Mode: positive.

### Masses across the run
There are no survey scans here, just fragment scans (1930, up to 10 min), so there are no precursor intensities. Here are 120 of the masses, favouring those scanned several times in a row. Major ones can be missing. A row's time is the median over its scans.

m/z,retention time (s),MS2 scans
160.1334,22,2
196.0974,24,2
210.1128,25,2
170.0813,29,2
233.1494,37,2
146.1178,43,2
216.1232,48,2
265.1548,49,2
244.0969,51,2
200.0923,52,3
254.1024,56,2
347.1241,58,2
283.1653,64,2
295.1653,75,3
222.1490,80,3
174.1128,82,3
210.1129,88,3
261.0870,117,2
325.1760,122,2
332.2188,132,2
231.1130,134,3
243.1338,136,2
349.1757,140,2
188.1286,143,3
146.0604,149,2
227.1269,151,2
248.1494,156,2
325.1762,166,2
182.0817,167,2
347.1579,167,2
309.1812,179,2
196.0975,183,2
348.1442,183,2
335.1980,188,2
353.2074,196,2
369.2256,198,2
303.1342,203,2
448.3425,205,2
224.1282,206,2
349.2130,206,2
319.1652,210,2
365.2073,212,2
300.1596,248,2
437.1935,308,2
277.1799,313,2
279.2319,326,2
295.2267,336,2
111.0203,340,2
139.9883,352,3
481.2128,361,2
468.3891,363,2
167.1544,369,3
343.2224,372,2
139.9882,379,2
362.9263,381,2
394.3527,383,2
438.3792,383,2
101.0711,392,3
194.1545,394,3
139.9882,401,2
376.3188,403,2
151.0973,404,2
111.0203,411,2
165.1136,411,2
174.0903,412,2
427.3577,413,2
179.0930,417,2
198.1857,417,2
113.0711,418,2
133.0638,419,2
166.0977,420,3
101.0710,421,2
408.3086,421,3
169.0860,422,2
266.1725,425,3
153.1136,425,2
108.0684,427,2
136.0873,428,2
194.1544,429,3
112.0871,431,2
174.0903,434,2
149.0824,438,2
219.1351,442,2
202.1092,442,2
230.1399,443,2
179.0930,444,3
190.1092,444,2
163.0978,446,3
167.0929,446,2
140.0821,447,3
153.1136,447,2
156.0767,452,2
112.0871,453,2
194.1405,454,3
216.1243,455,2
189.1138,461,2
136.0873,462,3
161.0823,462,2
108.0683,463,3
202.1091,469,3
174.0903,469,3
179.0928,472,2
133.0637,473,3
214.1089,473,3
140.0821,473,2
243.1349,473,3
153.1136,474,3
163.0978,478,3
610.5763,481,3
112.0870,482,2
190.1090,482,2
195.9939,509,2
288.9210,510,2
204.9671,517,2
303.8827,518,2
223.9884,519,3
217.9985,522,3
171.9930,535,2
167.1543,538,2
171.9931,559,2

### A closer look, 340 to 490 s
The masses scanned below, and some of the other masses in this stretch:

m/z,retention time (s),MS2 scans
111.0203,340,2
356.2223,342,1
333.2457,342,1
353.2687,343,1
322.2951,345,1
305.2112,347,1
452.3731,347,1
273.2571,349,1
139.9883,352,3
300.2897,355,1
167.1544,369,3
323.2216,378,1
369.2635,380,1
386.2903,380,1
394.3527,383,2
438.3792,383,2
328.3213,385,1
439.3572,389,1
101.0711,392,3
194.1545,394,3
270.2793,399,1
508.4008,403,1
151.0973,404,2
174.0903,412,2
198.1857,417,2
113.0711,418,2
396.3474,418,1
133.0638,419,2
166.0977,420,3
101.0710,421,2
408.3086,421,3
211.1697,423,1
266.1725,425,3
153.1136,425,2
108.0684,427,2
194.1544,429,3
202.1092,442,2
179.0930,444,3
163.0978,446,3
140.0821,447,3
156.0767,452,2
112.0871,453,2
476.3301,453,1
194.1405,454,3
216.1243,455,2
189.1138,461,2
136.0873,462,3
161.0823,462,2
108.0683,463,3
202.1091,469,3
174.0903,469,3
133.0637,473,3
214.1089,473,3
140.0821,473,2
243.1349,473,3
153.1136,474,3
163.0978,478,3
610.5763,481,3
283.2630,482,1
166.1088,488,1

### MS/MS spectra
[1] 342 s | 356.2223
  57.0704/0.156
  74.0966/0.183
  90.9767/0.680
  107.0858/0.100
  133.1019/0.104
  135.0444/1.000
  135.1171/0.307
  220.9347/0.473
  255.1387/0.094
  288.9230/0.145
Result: The ion is C22H30NO3+.

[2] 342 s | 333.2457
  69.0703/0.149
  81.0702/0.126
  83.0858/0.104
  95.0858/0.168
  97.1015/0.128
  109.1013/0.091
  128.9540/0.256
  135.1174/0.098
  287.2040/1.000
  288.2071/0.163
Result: Mass differences fit C2H6O to 287.2040. Formula candidates: C18H37O3S+, score 0.56. If right, neutral C18H36O3S, [M+H]+. Under C18H37O3S+: assigned ions: 287.2040 C16H31O2S+, 97.1015 C7H13+, 95.0858 C7H11+, 69.0703 C5H9+. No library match.

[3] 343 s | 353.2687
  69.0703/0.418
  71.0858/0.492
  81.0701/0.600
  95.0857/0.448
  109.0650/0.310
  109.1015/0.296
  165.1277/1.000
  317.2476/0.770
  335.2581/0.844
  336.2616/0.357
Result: C21H37O4+; most likely C21H36O4 as [M+H]+. No structure assigned.

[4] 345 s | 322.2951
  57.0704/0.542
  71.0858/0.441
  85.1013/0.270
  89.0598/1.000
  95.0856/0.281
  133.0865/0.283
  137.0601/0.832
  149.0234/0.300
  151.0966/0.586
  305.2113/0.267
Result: Fragments: 151.0966 C6H15O4+, 95.0856 C7H11+, 85.1013 C6H13+, 71.0858 C5H11+, 57.0704 C4H9+. Ion formula probably C17H40NO4+.

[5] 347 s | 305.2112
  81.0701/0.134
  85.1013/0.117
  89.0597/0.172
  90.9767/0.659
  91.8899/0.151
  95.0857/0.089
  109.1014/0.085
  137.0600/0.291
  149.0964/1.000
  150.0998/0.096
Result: C19H29O3+; most likely C19H28O3 as [M+H]+. No structure assigned.

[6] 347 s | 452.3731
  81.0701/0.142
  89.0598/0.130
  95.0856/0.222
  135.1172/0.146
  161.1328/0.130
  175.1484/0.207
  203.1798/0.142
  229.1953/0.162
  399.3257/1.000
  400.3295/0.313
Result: Peaks explained: 399.3257 C27H43O2+, 229.1953 C17H25+, 203.1798 C15H23+, 175.1484 C13H19+, 135.1172 C10H15+, 95.0856 C7H11+. C27H50NO4+; most likely C27H46O4 as [M+NH4]+. No structure assigned. Class: Steroids and steroid derivatives.
Candidates for C27H46O4 [M+NH4]+, with the chance of each: 3beta,7beta-Dihydroxy-5beta-cholestan-26-oic acid, CC(CCCC(C)C1CCC2C3C(O)CC4CC(O)CCC4(C)C3CCC12C)C(=O)O, p=0.29; 3beta,12alpha-Dihydroxy-5beta-cholestan-26-oic acid, CC(CCCC(C)C1CCC2C3CCC4CC(O)CCC4(C)C3CC(O)C12C)C(=O)O, p=0.10; other, p=0.61

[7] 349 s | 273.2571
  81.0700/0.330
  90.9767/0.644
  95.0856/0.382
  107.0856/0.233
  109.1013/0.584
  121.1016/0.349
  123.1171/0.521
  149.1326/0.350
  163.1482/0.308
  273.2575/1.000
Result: Assigned product ions: 149.1326 C11H17+, 123.1171 C9H15+, 109.1013 C8H13+, 95.0856 C7H11+. The ion is C20H33+.

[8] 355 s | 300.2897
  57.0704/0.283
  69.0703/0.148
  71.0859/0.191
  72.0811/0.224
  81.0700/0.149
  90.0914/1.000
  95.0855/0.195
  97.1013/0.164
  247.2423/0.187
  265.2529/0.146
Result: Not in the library, but it fragments like FA 18:1 offset by +17.0265 = +H3N. 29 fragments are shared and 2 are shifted. Ion formula C18H38NO2+. Treat the relationship as a lead only.

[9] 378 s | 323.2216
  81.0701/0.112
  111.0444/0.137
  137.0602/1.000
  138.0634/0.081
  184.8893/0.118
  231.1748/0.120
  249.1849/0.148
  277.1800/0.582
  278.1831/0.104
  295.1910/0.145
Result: Mass differences fit C2H4 to 295.1910, C2H6O to 277.1800. C19H31O4+; most likely C19H30O4 as [M+H]+. No structure assigned.

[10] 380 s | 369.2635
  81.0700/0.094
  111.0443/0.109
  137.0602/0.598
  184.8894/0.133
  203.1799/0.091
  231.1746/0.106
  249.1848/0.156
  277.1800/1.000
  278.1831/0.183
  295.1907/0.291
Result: Ion formula probably C21H37O5+. This ion alone may not settle the call. Much of the strong signal is not assigned to this ion.

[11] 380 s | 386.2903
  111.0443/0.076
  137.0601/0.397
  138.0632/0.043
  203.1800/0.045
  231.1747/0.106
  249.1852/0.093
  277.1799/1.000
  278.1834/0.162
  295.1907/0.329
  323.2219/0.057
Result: C21H40NO5+; most likely C21H36O5 as [M+NH4]+. No structure assigned. Much of the strong signal is not assigned to this ion.

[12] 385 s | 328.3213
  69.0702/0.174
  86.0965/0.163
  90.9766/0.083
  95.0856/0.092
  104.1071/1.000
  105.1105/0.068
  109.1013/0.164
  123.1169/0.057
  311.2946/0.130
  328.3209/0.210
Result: C20H42NO2+; most likely C20H41NO2 as [M+H]+. No structure assigned.

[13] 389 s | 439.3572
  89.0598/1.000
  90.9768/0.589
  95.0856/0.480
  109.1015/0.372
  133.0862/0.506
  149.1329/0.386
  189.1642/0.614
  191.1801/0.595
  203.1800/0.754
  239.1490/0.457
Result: The ion is C30H47O2+.

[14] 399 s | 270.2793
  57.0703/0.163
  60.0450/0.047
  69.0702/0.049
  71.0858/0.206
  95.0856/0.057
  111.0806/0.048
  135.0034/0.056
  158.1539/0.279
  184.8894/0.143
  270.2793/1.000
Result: Assigned product ions: 158.1539 C9H20NO+, 71.0858 C5H11+, 57.0703 C4H9+. The ion is C17H36NO+.

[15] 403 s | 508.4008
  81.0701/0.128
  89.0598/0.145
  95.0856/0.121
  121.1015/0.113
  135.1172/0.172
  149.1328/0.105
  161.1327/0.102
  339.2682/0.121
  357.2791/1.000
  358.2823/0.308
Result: C30H54NO5+; most likely C30H50O5 as [M+NH4]+. No structure assigned. Much of the strong signal is not assigned to this ion.

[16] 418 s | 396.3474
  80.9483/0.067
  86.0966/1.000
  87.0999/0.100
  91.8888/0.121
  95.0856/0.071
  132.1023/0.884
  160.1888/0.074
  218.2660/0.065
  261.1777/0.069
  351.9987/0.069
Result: C24H46NO3+; most likely C24H45NO3 as [M+H]+. No structure assigned. A better scan would help confirm this.

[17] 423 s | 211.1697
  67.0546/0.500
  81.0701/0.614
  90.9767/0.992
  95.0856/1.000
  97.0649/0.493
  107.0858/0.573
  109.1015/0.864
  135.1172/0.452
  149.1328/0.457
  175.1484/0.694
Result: Mass differences fit 2 H2O to 175.1484. C13H23O2+; most likely C13H22O2 as [M+H]+. No structure assigned.

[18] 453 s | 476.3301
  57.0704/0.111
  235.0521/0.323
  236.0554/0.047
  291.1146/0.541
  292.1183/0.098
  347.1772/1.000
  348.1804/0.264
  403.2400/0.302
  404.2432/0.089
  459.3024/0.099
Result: [M+NH4]+ of C28H43O3P; best candidate, uncertain: bis(2,4-ditert-butylphenyl) hydrogen phosphite, CC(C)(C)c1ccc(OP(O)Oc2ccc(C(C)(C)C)cc2C(C)(C)C)c(C(C)(C)C)c1. Class: Benzene and substituted derivatives.
Candidates for C28H43O3P [M+NH4]+, with the chance of each: bis(2,4-ditert-butylphenyl) hydrogen phosphite, CC(C)(C)c1ccc(OP(O)Oc2ccc(C(C)(C)C)cc2C(C)(C)C)c(C(C)(C)C)c1, p=0.59; other, p=0.41

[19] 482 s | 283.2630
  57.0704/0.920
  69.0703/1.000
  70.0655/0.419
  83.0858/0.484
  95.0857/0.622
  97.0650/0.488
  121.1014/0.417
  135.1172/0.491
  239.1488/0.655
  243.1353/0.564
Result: By mass alone: 97.0650 C6H9O+, 95.0857 C7H11+, 83.0858 C6H11+, 69.0703 C5H9+, 57.0704 C4H9+. No formula scored well. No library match.

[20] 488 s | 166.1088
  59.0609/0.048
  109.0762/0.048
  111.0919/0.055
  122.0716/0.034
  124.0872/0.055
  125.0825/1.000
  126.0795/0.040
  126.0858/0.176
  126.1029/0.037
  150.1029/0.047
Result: The ion is C7H12N5+. A better scan would help confirm this.

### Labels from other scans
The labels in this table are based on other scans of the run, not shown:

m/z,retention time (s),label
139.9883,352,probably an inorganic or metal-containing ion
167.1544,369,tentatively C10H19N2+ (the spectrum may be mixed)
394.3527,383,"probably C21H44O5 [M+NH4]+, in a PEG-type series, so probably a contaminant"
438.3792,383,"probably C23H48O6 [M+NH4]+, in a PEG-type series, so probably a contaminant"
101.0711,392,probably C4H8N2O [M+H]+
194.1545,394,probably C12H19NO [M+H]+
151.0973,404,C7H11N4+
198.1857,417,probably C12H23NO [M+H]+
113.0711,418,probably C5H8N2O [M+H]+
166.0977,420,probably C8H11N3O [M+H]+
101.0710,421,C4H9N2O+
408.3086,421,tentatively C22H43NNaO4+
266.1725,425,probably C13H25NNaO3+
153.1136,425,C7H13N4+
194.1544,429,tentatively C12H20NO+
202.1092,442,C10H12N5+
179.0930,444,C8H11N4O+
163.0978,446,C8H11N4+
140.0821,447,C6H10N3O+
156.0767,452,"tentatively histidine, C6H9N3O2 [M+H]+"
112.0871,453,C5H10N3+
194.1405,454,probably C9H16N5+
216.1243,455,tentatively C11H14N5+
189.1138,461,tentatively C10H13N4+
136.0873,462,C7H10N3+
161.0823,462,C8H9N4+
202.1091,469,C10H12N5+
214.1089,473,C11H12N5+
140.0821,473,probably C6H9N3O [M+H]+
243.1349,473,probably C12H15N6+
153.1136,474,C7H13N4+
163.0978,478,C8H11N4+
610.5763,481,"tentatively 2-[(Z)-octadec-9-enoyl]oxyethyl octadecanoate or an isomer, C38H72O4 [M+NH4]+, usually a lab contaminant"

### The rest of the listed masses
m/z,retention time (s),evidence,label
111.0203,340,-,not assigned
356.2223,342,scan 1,C22H30NO3+
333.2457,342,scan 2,not assigned
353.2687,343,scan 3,probably C21H36O4 [M+H]+
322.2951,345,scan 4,tentatively C17H40NO4+
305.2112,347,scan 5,probably C19H28O3 [M+H]+
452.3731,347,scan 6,probably C27H46O4 [M+NH4]+
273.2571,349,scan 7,C20H33+
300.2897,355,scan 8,C18H38NO2+
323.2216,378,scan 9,probably C19H30O4 [M+H]+
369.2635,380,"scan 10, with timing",probably [M+H]+ of the molecule that gives 386.2903 (C21H36O5)
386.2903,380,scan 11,probably C21H36O5 [M+NH4]+ (the spectrum may be mixed)
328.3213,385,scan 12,probably C20H41NO2 [M+H]+
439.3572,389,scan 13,C30H47O2+
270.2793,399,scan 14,C17H36NO+
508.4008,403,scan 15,probably C30H50O5 [M+NH4]+ (the spectrum may be mixed)
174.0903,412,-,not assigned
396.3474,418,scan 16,probably C24H45NO3 [M+H]+
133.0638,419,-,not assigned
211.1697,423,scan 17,probably C13H22O2 [M+H]+
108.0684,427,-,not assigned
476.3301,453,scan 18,"tentatively bis(2,4-ditert-butylphenyl) hydrogen phosphite, C28H43O3P [M+NH4]+, usually a lab contaminant"
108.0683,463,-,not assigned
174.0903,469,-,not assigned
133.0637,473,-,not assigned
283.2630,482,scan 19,not assigned
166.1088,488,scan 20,probably C7H12N5+

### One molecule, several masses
- At 380 s, 2 masses probably come from one molecule, C21H36O5: 386.2903 [M+NH4]+ and 369.2635 [M+H]+.